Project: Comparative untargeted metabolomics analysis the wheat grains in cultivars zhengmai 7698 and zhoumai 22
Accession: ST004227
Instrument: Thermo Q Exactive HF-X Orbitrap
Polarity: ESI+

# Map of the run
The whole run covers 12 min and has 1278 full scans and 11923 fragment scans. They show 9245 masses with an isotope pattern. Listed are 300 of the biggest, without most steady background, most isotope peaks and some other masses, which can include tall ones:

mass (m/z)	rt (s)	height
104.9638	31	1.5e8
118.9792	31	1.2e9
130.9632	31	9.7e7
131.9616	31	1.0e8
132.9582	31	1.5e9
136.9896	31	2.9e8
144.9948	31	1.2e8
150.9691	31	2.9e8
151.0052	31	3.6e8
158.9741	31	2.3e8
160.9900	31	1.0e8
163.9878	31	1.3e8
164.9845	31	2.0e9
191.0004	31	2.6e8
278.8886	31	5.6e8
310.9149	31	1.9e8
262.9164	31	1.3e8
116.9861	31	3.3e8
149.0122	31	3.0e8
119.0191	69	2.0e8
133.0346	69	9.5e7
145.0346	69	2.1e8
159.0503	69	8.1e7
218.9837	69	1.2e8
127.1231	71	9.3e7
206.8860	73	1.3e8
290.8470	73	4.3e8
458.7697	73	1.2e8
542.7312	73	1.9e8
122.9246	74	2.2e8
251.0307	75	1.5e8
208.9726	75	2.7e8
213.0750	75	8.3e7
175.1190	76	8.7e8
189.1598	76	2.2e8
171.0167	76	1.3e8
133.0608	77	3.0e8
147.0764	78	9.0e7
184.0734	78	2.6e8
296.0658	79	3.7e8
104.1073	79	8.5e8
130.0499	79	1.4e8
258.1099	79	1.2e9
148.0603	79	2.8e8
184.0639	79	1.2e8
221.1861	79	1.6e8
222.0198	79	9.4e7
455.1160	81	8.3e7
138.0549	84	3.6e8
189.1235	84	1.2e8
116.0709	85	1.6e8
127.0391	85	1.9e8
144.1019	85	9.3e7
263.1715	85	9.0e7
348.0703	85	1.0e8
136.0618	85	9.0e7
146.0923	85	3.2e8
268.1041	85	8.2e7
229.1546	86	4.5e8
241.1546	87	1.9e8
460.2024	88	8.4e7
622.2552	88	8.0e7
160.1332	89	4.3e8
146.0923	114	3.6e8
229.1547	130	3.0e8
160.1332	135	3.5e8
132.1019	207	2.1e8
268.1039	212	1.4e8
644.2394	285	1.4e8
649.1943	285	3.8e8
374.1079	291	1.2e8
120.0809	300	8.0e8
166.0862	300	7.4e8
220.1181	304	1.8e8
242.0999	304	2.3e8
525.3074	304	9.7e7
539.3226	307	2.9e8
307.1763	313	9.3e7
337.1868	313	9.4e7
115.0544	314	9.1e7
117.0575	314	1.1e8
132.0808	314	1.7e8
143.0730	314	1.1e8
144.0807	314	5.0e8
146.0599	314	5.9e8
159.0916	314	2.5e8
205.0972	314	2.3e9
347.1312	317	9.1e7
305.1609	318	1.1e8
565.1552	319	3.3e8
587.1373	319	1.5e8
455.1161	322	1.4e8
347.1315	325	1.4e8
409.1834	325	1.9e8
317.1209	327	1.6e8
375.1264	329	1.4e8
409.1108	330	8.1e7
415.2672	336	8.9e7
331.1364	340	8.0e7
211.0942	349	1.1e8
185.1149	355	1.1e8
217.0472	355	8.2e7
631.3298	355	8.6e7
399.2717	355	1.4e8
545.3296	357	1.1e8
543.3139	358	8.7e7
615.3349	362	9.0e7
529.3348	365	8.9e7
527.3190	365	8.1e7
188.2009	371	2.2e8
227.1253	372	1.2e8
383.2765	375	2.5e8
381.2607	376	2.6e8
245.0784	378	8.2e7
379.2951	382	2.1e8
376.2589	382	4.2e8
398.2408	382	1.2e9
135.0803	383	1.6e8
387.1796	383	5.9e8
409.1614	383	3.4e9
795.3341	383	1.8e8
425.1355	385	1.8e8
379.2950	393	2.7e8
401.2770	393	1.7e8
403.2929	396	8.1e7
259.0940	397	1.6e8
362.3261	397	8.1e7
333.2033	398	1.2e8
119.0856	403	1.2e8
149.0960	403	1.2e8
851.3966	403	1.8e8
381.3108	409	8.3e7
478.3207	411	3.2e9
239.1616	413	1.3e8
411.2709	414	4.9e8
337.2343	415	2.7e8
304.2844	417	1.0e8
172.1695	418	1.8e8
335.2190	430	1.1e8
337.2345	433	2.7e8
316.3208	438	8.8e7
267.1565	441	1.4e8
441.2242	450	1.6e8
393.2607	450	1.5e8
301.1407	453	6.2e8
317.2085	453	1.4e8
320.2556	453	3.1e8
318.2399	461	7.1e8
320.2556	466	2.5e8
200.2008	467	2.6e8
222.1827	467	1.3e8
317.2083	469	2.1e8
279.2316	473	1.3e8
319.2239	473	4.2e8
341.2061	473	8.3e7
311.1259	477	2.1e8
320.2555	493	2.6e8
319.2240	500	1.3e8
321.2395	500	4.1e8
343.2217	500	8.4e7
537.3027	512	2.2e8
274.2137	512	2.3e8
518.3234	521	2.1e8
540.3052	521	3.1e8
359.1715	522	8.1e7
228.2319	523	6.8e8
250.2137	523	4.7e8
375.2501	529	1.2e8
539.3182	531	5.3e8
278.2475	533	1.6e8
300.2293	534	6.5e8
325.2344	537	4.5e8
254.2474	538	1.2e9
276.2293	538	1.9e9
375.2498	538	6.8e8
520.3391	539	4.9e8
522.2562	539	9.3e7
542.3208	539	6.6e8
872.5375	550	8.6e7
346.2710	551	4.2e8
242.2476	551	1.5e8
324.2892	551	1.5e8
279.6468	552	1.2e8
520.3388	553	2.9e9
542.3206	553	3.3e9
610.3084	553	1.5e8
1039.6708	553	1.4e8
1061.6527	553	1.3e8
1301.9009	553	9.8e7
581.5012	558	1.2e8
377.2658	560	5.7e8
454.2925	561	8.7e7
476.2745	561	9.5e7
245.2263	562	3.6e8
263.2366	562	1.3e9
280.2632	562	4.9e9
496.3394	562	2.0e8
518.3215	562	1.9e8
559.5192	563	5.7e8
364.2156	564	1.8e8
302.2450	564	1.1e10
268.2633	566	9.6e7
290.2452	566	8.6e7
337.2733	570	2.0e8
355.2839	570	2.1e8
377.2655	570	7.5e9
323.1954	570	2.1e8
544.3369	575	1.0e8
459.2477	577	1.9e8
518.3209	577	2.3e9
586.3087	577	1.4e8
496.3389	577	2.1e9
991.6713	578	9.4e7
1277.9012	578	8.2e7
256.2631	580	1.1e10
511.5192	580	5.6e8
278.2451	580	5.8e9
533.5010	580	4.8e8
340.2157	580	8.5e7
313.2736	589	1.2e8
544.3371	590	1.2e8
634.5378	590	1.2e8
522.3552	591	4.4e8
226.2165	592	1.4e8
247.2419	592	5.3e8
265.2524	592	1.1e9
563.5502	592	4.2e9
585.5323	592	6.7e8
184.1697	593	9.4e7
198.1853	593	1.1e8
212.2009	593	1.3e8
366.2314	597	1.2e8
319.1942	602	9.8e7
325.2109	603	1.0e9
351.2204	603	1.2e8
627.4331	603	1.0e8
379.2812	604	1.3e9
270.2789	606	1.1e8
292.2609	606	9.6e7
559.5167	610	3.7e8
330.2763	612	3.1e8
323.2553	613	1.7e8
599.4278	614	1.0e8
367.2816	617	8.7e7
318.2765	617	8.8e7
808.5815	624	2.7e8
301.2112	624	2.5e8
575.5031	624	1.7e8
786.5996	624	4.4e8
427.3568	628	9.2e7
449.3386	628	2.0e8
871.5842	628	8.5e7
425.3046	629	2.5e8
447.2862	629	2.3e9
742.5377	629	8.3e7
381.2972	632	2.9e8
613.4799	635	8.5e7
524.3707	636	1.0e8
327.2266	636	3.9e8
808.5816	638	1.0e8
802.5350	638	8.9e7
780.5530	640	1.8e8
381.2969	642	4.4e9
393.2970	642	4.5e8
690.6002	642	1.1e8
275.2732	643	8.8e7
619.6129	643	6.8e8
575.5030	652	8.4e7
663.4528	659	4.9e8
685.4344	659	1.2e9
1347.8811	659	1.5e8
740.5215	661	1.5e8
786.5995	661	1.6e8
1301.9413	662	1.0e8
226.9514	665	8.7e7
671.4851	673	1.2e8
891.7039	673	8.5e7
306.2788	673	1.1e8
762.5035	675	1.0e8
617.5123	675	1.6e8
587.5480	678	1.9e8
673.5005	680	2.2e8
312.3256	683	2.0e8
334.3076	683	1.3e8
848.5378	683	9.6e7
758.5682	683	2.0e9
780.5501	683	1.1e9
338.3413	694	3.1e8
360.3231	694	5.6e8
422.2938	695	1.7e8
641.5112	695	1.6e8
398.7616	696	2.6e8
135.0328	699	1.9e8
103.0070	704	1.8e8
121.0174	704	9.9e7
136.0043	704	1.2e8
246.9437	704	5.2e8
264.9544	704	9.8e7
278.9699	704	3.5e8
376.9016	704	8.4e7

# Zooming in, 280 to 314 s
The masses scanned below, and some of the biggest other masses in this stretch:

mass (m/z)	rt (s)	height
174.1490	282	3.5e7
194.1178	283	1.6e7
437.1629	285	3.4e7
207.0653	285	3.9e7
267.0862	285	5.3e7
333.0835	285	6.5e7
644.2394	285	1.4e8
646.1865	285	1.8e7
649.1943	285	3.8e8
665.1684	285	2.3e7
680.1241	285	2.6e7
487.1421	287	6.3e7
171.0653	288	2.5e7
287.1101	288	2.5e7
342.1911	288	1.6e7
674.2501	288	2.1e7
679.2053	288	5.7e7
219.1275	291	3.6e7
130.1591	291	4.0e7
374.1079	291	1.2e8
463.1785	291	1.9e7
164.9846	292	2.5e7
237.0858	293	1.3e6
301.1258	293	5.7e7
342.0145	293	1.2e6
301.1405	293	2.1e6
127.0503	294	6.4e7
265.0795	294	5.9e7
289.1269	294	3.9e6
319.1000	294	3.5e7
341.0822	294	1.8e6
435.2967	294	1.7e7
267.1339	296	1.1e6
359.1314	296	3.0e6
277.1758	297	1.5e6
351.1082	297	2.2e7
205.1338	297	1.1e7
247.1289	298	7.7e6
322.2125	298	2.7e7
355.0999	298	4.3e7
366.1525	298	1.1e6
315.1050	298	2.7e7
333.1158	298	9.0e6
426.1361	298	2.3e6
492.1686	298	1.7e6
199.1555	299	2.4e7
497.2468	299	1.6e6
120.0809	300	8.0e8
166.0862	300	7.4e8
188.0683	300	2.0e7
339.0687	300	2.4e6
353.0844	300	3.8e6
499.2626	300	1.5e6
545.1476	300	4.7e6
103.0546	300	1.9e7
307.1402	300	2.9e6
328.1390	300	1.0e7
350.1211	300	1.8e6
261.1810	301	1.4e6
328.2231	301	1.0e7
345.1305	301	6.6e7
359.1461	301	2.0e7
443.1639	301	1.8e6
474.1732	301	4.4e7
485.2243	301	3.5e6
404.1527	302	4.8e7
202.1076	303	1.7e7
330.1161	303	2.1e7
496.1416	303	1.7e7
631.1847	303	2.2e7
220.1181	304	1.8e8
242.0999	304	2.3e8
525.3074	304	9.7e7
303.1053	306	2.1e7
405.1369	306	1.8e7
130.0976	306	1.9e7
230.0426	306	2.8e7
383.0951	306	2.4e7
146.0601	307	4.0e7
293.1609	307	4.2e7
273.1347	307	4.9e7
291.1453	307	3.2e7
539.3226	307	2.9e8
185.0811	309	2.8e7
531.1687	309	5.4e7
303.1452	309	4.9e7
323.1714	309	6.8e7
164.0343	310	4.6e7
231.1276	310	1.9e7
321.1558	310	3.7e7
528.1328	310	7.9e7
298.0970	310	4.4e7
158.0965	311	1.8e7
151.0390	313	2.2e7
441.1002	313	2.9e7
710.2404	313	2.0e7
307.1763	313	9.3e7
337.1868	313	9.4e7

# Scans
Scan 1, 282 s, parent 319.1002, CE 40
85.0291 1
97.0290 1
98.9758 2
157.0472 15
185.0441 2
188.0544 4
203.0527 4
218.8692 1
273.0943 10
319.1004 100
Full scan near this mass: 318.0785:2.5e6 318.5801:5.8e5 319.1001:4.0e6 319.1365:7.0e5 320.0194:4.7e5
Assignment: Ion C11H20NaO9+, likely [M+Na]+ of C11H20O9; structure open.
Peaks:
319.1004 C11H20NaO9+ (precursor)
273.0943 C10H18NaO7+
203.0527 C6H12NaO6+
185.0441 C8H9O5+
157.0472 C5H10NaO4+
97.0290 C5H5O2+
85.0291 C4H5O2+

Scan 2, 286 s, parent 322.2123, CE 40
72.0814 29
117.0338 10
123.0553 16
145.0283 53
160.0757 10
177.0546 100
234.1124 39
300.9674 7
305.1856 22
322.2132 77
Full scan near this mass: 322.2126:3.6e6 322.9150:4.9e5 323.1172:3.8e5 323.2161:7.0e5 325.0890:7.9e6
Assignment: Ion C17H28N3O3+, likely [M+H]+ of C17H27N3O3; structure open.
Peaks:
322.2132 C17H28N3O3+ (precursor)
305.1856 C17H25N2O3+
234.1124 C13H16NO3+
177.0546 C10H9O3+
160.0757 C10H10NO+
145.0283 C9H5O2+
123.0553 C6H7N2O+
117.0338 C8H5O+
72.0814 C4H10N+

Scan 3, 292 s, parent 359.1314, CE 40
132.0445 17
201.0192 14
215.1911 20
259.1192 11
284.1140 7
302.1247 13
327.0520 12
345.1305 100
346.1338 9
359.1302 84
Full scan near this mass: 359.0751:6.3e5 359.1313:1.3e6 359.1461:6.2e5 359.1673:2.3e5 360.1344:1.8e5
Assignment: Formula: undetermined. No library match. The spectrum may be mixed.

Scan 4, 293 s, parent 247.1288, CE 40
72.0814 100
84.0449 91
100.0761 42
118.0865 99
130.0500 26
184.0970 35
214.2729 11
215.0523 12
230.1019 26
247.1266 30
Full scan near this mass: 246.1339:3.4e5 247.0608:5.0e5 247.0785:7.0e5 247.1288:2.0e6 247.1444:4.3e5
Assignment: Tentatively gamma-glutamylvaline, CC(C)C(NC(=O)CCC(N)C(=O)O)C(=O)O (C10H18N2O5, [M+H]+). The spectrum may be mixed.
Peaks:
247.1266 C10H19N2O5+ (precursor)
230.1019 C10H16NO5+
184.0970 C9H14NO3+
130.0500 C5H8NO3+
118.0865 C5H12NO2+
100.0761 C5H10NO+
84.0449 C4H6NO+
72.0814 C4H10N+
Candidates for C10H18N2O5 [M+H]+, with the chance of each:
gamma-glutamylvaline, CC(C)C(NC(=O)CCC(N)C(=O)O)C(=O)O 0.67
2-amino-5-[[(1S)-1-carboxybutyl]amino]-5-oxopentanoic acid, CCCC(NC(=O)CCC(N)C(=O)O)C(=O)O 0.04
other 0.29

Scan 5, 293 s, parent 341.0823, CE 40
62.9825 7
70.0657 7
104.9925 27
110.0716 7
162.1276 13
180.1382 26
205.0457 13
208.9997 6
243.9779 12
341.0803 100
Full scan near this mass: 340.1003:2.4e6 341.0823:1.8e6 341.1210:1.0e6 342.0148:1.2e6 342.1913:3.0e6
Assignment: Elutes with scan 1, and together they fit one molecule, C11H20O9, as [M+Na]+ there and [M+2Na-H]+ here. From this scan alone: By mass alone: 110.0716 C5H8N3+, 70.0657 C4H8N+. Commonly read as 110.0716 (histidine immonium), 70.0657 (proline immonium), though other structures fit. Formula: undetermined. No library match. The spectrum may be mixed.

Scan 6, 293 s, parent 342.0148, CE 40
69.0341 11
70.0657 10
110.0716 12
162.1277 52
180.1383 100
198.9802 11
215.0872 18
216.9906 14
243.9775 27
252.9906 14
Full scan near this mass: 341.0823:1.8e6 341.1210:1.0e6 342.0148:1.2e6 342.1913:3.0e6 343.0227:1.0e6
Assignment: By mass alone: 110.0716 C5H8N3+, 70.0657 C4H8N+, 69.0341 C4H5O+. Formula: undetermined. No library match. The spectrum may be mixed.

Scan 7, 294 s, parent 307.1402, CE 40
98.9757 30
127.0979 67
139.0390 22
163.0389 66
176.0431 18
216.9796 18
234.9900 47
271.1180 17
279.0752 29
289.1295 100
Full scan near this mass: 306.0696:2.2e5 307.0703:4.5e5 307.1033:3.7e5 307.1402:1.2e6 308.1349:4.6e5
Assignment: Losses from the precursor: H2O to 289.1295. Candidate ion formulas, none certain: C14H19N4O4+ 0.77. If right, neutral C14H18N4O4, [M+H]+. If C14H19N4O4+: fragment formulas: 289.1295 C14H17N4O3+, 163.0389 C9H7O3+, 139.0390 C7H7O3+, 127.0979 C5H11N4+. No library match. The spectrum may be mixed.

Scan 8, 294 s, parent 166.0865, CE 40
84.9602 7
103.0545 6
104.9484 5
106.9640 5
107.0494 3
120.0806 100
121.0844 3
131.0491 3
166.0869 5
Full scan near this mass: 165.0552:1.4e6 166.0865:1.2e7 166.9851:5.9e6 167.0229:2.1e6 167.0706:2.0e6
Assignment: The ion is C9H12NO2+.
Peaks:
166.0869 C9H12NO2+ (precursor)
120.0806 C8H10N+
103.0545 C8H7+

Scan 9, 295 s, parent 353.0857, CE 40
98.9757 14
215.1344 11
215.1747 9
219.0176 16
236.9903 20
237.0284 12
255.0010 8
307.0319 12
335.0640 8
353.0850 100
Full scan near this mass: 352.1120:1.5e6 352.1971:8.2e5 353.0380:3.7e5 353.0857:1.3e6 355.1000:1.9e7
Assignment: Formula: undetermined. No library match. The spectrum may be mixed.

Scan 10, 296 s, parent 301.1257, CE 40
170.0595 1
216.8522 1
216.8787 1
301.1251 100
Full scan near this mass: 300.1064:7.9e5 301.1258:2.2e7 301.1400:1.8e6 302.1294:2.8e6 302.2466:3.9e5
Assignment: The ion is C12H22NaO7+. Possibly formed in the source.

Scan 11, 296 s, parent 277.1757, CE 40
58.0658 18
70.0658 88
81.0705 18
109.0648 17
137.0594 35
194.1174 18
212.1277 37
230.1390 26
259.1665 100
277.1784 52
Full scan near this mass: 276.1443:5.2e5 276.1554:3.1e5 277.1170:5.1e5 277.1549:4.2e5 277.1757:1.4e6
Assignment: Losses from the precursor: H2O to 259.1665. Candidate ion formulas, none certain: C12H25N2O5+ 0.96. If right, neutral C12H24N2O5, [M+H]+. If C12H25N2O5+: assigned product ions: 259.1665 C12H23N2O4+, 230.1390 C11H20NO4+, 212.1277 C11H18NO3+, 194.1174 C11H16NO2+, 137.0594 C8H9O2+, 109.0648 C7H9O+, 81.0705 C6H9+, 70.0658 C4H8N+, 58.0658 C3H8N+. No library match. The spectrum may be mixed.

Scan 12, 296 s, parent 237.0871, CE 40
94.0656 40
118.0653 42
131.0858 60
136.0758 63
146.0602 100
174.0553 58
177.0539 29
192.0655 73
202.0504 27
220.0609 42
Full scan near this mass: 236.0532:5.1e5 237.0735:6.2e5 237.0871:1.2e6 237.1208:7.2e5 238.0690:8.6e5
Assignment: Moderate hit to Formylkynurenine, NC(CC(=O)c1ccccc1NC=O)C(=O)O; C11H12N2O4 as [M+H]+. The formula is firmer than the structure.
Peaks:
220.0609 C11H10NO4+
202.0504 C11H8NO3+
192.0655 C10H10NO3+
174.0553 C10H8NO2+
146.0602 C9H8NO+
136.0758 C8H10NO+
118.0653 C8H8N+
94.0656 C6H8N+

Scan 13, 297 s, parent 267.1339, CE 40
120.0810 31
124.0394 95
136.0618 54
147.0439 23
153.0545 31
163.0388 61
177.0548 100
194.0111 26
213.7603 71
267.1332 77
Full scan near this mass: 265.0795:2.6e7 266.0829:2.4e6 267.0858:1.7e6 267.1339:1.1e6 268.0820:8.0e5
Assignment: Tentative composition C13H19N2O4+. The call may need more than this one scan. The spectrum may be mixed.
Peaks:
267.1332 C13H19N2O4+ (precursor)
177.0548 C10H9O3+
163.0388 C9H7O3+
153.0545 C8H9O3+
147.0439 C9H7O2+
124.0394 C6H6NO2+
120.0810 C8H10N+

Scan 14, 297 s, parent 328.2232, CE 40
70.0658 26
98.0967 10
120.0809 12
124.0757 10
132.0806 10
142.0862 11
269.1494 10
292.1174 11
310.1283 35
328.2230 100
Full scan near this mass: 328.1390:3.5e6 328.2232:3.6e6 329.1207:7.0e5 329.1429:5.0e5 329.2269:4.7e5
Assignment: Tentative composition C16H30N3O4+. The call may need more than this one scan. The spectrum may be mixed.
Peaks:
328.2230 C16H30N3O4+ (precursor)
269.1494 C13H21N2O4+
142.0862 C7H12NO2+
132.0806 C9H10N+
124.0757 C7H10NO+
120.0809 C8H10N+
98.0967 C6H12N+
70.0658 C4H8N+

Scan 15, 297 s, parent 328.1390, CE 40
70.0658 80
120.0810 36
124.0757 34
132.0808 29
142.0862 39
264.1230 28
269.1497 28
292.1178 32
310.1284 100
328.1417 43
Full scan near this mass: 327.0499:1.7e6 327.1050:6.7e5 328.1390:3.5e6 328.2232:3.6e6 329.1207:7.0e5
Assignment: Tentative composition C15H22NO7+. The spectrum may be mixed.
Peaks:
328.1417 C15H22NO7+ (precursor)
310.1284 C15H20NO6+
292.1178 C15H18NO5+
264.1230 C14H18NO4+
142.0862 C7H12NO2+
132.0808 C9H10N+
124.0757 C7H10NO+
120.0810 C8H10N+
70.0658 C4H8N+

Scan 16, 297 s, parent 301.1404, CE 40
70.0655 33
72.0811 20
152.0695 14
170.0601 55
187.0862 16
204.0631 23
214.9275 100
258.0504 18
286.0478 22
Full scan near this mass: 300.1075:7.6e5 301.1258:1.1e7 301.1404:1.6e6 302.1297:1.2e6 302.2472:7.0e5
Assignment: By mass alone: 72.0811 C4H10N+, 70.0655 C4H8N+. Commonly read as 70.0655 (proline immonium), though other structures fit. Formula: undetermined. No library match. The spectrum may be mixed.

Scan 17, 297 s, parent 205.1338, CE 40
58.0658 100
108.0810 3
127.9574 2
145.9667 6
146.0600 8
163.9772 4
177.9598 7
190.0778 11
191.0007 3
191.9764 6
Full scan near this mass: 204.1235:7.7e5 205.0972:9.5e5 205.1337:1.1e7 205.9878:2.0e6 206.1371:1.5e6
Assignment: Candidate ion formulas, none certain: C12H17N2O+ 0.67. If right, neutral C12H16N2O, [M+H]+. If C12H17N2O+: fragment formulas: 146.0600 C9H8NO+, 58.0658 C3H8N+. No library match.

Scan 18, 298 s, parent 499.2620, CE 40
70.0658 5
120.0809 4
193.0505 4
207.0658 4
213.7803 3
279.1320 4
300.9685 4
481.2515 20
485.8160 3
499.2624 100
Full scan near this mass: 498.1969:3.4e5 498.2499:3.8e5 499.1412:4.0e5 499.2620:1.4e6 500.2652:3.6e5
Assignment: Losses from the precursor: H2O to 481.2515. By mass alone: 120.0809 C8H10N+, 70.0658 C4H8N+. Commonly read as 120.0809 (phenylalanine immonium), 70.0658 (proline immonium), though other structures fit. Formula: undetermined. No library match.

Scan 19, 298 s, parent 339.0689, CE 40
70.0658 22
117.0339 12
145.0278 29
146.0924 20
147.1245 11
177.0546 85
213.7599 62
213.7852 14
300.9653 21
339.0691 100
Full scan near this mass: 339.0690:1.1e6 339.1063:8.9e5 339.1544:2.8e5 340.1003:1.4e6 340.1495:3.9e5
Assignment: By mass alone: 147.1245 C5H15N4O+, 146.0924 C5H12N3O2+, 70.0658 C4H8N+. Commonly read as 70.0658 (proline immonium), though other structures fit. Formula: undetermined. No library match. The spectrum may be mixed.

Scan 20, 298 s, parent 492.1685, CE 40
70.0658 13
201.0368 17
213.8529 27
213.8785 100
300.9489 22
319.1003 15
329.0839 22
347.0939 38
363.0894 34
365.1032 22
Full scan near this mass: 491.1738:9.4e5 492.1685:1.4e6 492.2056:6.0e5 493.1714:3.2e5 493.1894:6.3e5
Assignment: By mass alone: 70.0658 C4H8N+. Formula: undetermined. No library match.

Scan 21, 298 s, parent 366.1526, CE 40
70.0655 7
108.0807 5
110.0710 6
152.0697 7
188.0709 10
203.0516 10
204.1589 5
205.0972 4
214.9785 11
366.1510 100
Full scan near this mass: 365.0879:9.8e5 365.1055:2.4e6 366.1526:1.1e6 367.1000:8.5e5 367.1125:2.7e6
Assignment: By mass alone: 110.0710 C5H8N3+, 108.0807 C7H10N+, 70.0655 C4H8N+. Commonly read as 110.0710 (histidine immonium), 70.0655 (proline immonium), though other structures fit. Formula: undetermined. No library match.

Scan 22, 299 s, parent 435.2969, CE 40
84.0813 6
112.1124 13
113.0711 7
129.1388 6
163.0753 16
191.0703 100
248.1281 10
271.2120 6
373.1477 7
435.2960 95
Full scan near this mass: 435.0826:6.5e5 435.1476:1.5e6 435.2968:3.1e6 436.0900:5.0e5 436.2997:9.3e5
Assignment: Formula C23H38N4O4 ([M+H]+), rings plus double bonds: 7. No structure assigned.
Peaks:
435.2960 C23H39N4O4+ (precursor)
248.1281 C14H18NO3+
191.0703 C11H11O3+
163.0753 C10H11O2+
129.1388 C7H17N2+
113.0711 C5H9N2O+
112.1124 C7H14N+
84.0813 C5H10N+

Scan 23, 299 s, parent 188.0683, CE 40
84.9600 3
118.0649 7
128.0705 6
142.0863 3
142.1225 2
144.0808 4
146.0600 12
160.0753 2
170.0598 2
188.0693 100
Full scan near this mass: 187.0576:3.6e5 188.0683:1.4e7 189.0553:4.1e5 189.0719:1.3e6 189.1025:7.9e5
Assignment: [M+Na]+ of C9H11NO2, probably Phenylalanine, NC(Cc1ccccc1)C(=O)O. Likely class: Carboxylic acids and derivatives. Another ion of the same compound would help confirm this.
Peaks:
188.0693 C9H11NNaO2+ (precursor)
146.0600 C9H8NO+
128.0705 C6H10NO2+
118.0649 C8H8N+

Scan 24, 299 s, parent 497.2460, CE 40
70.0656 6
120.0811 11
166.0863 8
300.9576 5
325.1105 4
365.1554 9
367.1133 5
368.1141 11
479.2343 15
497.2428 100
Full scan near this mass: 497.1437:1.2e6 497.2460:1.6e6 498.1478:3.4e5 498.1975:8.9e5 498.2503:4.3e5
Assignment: By mass alone: 120.0811 C8H10N+, 70.0656 C4H8N+. Commonly read as 120.0811 (phenylalanine immonium), 70.0656 (proline immonium), though other structures fit. Formula: undetermined. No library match.

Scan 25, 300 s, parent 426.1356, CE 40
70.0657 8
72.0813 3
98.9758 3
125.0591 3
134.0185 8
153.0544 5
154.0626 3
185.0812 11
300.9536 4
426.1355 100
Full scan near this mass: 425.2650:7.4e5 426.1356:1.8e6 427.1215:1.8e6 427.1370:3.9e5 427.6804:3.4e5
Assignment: By mass alone: 72.0813 C4H10N+, 70.0657 C4H8N+. Commonly read as 70.0657 (proline immonium), though other structures fit. Formula: undetermined. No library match.

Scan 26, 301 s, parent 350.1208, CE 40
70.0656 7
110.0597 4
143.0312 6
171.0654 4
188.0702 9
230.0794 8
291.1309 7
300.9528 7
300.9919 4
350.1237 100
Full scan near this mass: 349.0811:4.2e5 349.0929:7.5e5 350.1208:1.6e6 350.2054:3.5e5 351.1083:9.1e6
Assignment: Tentative composition C15H21NNaO7+.
Peaks:
350.1237 C15H21NNaO7+ (precursor)
230.0794 C11H13NNaO3+
188.0702 C11H10NO2+
171.0654 C8H11O4+
143.0312 C4H8NaO4+
110.0597 C6H8NO+
70.0656 C4H8N+

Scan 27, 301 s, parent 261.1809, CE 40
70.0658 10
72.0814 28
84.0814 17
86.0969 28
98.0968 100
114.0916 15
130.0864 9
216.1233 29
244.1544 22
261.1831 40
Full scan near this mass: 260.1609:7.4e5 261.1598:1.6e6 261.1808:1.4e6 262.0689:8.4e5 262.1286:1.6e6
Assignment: The ion is C12H25N2O4+.
Peaks:
261.1831 C12H25N2O4+ (precursor)
244.1544 C12H22NO4+
216.1233 C10H18NO4+
130.0864 C6H12NO2+
114.0916 C6H12NO+
98.0968 C6H12N+
86.0969 C5H12N+
84.0814 C5H10N+
72.0814 C4H10N+
70.0658 C4H8N+

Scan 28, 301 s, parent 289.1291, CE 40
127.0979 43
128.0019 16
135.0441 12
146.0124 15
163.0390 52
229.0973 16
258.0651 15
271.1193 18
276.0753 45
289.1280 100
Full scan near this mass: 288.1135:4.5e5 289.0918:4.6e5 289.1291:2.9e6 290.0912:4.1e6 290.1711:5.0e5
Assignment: Losses from the precursor: H2O to 271.1193. By mass alone: 127.0979 C5H11N4+. Formula: undetermined. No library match.

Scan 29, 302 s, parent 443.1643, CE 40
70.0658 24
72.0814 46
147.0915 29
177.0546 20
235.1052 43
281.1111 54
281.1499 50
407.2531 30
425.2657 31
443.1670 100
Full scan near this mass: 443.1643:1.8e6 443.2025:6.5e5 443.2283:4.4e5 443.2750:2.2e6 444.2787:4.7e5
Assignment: Losses from the precursor: C6H10O5 to 281.1111. By mass alone: 147.0915 C9H11N2+, 72.0814 C4H10N+, 70.0658 C4H8N+. Commonly read as 70.0658 (proline immonium), though other structures fit. Formula: undetermined. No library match. The spectrum may be mixed.

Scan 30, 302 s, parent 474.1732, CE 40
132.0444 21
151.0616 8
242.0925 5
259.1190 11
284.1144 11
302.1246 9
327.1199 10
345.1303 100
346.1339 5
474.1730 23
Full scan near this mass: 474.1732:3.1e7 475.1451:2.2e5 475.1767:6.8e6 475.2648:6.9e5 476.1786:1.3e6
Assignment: [M+H]+ of C20H23N7O7, probably Folinic acid, Nc1nc(=O)c2c([nH]1)NCC(CNc1ccc(C(=O)NC(CCC(=O)O)C(=O)O)cc1)N2C=O.
Peaks:
474.1730 C20H24N7O7+ (precursor)
345.1303 C15H17N6O4+
242.0925 C13H12N3O2+
151.0616 C6H7N4O+
132.0444 C8H6NO+
Candidates for C20H23N7O7 [M+H]+, with the chance of each:
Folinic acid, Nc1nc(=O)c2c([nH]1)NCC(CNc1ccc(C(=O)NC(CCC(=O)O)C(=O)O)cc1)N2C=O 0.71
other 0.29

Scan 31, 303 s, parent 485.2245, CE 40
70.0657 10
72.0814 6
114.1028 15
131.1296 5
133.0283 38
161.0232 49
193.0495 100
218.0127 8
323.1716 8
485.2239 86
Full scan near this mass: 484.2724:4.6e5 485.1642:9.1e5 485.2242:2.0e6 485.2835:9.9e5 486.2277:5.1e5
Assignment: Ion C21H33N4O9+, likely [M+H]+ of C21H32N4O9; structure open. The spectrum may be mixed.
Peaks:
485.2239 C21H33N4O9+ (precursor)
323.1716 C15H23N4O4+
193.0495 C10H9O4+
161.0232 C9H5O3+
133.0283 C8H5O2+
131.1296 C5H15N4+
114.1028 C5H12N3+
72.0814 C4H10N+
70.0657 C4H8N+

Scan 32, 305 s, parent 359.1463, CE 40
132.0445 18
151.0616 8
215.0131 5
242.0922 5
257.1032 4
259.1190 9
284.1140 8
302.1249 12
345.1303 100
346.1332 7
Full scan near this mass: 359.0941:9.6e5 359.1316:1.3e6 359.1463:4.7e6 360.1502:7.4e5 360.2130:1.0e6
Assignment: Formula: undetermined. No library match.

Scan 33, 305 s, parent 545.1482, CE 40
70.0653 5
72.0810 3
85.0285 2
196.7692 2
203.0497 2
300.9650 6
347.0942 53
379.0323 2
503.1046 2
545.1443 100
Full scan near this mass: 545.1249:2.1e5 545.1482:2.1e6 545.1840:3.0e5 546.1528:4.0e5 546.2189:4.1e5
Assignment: By mass alone: 72.0810 C4H10N+, 70.0653 C4H8N+. Formula: undetermined. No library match.

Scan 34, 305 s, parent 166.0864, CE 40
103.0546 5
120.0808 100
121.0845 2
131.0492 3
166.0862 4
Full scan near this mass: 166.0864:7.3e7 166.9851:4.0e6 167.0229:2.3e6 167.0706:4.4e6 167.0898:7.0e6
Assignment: Comes out with scan 23, and the two masses fit one molecule, C9H11NO2, as [M+Na]+ there and [M+H]+ here. That would make the ion C9H12NO2+.
Peaks:
166.0862 C9H12NO2+ (precursor)
120.0808 C8H10N+
103.0546 C8H7+

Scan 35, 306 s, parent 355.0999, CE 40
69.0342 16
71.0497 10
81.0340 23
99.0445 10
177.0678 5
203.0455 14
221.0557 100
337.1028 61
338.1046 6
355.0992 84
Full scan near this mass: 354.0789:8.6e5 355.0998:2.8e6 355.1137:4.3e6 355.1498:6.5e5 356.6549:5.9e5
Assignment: The ion is C14H20NaO9+. This scan alone may not settle the call. The spectrum may be mixed.

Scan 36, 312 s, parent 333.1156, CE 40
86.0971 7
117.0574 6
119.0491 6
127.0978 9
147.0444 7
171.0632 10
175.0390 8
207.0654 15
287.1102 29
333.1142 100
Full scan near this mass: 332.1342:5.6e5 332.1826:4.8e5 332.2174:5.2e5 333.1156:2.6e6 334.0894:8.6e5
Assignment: Losses from the precursor: CH2O2 to 287.1102, C6H10O5 to 171.0632. By mass alone: 127.0978 C5H11N4+, 86.0971 C5H12N+. Commonly read as 86.0971 (leucine or isoleucine immonium), though other structures fit. Formula: undetermined. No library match.

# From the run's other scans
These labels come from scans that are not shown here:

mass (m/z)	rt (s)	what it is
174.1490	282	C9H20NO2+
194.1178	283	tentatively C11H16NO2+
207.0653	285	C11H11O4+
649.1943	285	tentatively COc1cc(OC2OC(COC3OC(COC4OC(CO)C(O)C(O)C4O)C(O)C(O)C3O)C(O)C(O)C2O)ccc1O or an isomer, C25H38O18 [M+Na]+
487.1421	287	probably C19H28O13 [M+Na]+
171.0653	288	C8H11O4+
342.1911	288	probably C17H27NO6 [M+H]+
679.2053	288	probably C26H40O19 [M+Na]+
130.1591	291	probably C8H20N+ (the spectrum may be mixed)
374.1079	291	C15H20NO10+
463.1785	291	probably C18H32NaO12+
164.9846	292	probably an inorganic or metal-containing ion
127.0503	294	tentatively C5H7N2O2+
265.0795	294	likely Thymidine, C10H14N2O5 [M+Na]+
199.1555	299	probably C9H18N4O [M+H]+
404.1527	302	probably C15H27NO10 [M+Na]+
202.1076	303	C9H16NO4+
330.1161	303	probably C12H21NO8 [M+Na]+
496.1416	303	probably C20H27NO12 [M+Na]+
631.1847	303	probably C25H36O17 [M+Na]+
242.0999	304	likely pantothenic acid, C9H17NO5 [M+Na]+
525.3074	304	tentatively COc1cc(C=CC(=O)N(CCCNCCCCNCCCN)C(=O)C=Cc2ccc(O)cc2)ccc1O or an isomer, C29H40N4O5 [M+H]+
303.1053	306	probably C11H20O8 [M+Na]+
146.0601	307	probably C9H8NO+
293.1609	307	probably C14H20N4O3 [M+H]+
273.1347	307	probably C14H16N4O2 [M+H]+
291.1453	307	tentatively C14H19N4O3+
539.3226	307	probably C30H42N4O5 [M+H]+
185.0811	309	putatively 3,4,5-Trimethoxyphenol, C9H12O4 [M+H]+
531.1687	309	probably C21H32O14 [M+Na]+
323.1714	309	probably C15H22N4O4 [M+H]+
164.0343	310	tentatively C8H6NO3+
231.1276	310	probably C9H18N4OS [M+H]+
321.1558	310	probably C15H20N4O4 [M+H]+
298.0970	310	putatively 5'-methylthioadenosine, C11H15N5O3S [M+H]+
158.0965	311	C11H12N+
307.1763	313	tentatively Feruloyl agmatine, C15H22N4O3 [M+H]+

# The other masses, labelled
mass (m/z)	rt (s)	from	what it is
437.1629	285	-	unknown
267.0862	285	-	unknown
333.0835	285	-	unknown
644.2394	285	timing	probably [M+NH4]+ of the molecule that gives 649.1943 (C25H38O18)
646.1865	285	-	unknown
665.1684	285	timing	probably [M+K]+ of the molecule that gives 649.1943 (C25H38O18)
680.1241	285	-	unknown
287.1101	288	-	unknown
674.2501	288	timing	probably [M+NH4]+ of the molecule that gives 679.2053 (C26H40O19)
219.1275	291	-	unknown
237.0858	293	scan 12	tentatively Formylkynurenine or an isomer, C11H12N2O4 [M+H]+
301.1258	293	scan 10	probably C12H22NaO7+
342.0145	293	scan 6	unknown
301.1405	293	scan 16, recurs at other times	unknown (perhaps background, or a peak's tail)
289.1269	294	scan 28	unknown
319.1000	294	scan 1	probably C11H20O9 [M+Na]+
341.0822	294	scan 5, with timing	probably [M+2Na-H]+ of the molecule that gives 319.1000 (C11H20O9)
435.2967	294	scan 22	probably C23H38N4O4 [M+H]+
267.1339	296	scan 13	tentatively C13H19N2O4+ (the spectrum may be mixed)
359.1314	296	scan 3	unknown
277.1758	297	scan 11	unknown
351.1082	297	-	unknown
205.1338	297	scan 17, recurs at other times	unknown (perhaps background, or a peak's tail)
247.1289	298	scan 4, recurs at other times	tentatively gamma-glutamylvaline, C10H18N2O5 [M+H]+ (the spectrum may be mixed) (perhaps background, or a peak's tail)
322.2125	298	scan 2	probably C17H27N3O3 [M+H]+
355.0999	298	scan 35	probably C14H20NaO9+ (the spectrum may be mixed)
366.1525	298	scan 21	unknown
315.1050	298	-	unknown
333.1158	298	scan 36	unknown
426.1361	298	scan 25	unknown
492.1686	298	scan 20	unknown
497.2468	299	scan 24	unknown
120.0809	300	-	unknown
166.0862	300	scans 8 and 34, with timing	probably [M+H]+ of the molecule that gives 188.0683 (likely Phenylalanine)
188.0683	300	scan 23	likely Phenylalanine, C9H11NO2 [M+Na]+
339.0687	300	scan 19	unknown
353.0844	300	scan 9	unknown
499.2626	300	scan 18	unknown
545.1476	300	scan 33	unknown
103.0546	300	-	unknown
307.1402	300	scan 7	unknown
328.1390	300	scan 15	tentatively C15H22NO7+ (the spectrum may be mixed)
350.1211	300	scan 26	tentatively C15H21NNaO7+
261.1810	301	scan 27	C12H25N2O4+
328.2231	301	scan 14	tentatively C16H30N3O4+ (the spectrum may be mixed)
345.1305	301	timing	probably an in-source fragment of the molecule that gives 474.1732 (likely Folinic acid)
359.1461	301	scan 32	unknown
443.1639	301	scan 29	unknown
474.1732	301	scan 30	likely Folinic acid, C20H23N7O7 [M+H]+
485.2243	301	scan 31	probably C21H32N4O9 [M+H]+ (the spectrum may be mixed)
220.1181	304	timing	probably [M+H]+ of the molecule that gives 242.0999 (likely pantothenic acid)
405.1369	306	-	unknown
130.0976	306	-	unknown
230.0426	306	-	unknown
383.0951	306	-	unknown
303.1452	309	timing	probably [M+H-H2O]+ of the molecule that gives 321.1558 (C15H20N4O4)
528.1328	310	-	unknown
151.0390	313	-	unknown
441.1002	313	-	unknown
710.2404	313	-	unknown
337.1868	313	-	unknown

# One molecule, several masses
- At 285 s, 3 masses probably come from one molecule, tentatively COc1cc(OC2OC(COC3OC(COC4OC(CO)C(O)C(O)C4O)C(O)C(O)C3O)C(O)C(O)C2O)ccc1O or an isomer (C25H38O18): 649.1943 [M+Na]+, 644.2394 [M+NH4]+ and 665.1684 [M+K]+.
- At 288 s, 2 masses probably come from one molecule, C26H40O19: 679.2053 [M+Na]+ and 674.2501 [M+NH4]+.
- At 294 s, 2 masses probably come from one molecule, C11H20O9: 319.1000 [M+Na]+ and 341.0822 [M+2Na-H]+.
- At 300 s, 2 masses probably come from one molecule, likely Phenylalanine (C9H11NO2): 188.0683 [M+Na]+ and 166.0862 [M+H]+.
- At 301 s, 2 masses probably come from one molecule, likely Folinic acid (C20H23N7O7): 474.1732 [M+H]+ and 345.1305 fragment.
- At 304 s, 2 masses probably come from one molecule, likely pantothenic acid (C9H17NO5): 242.0999 [M+Na]+ and 220.1181 [M+H]+.
- At 310 s, 2 masses probably come from one molecule, C15H20N4O4: 321.1558 [M+H]+ and 303.1452 [M+H-H2O]+.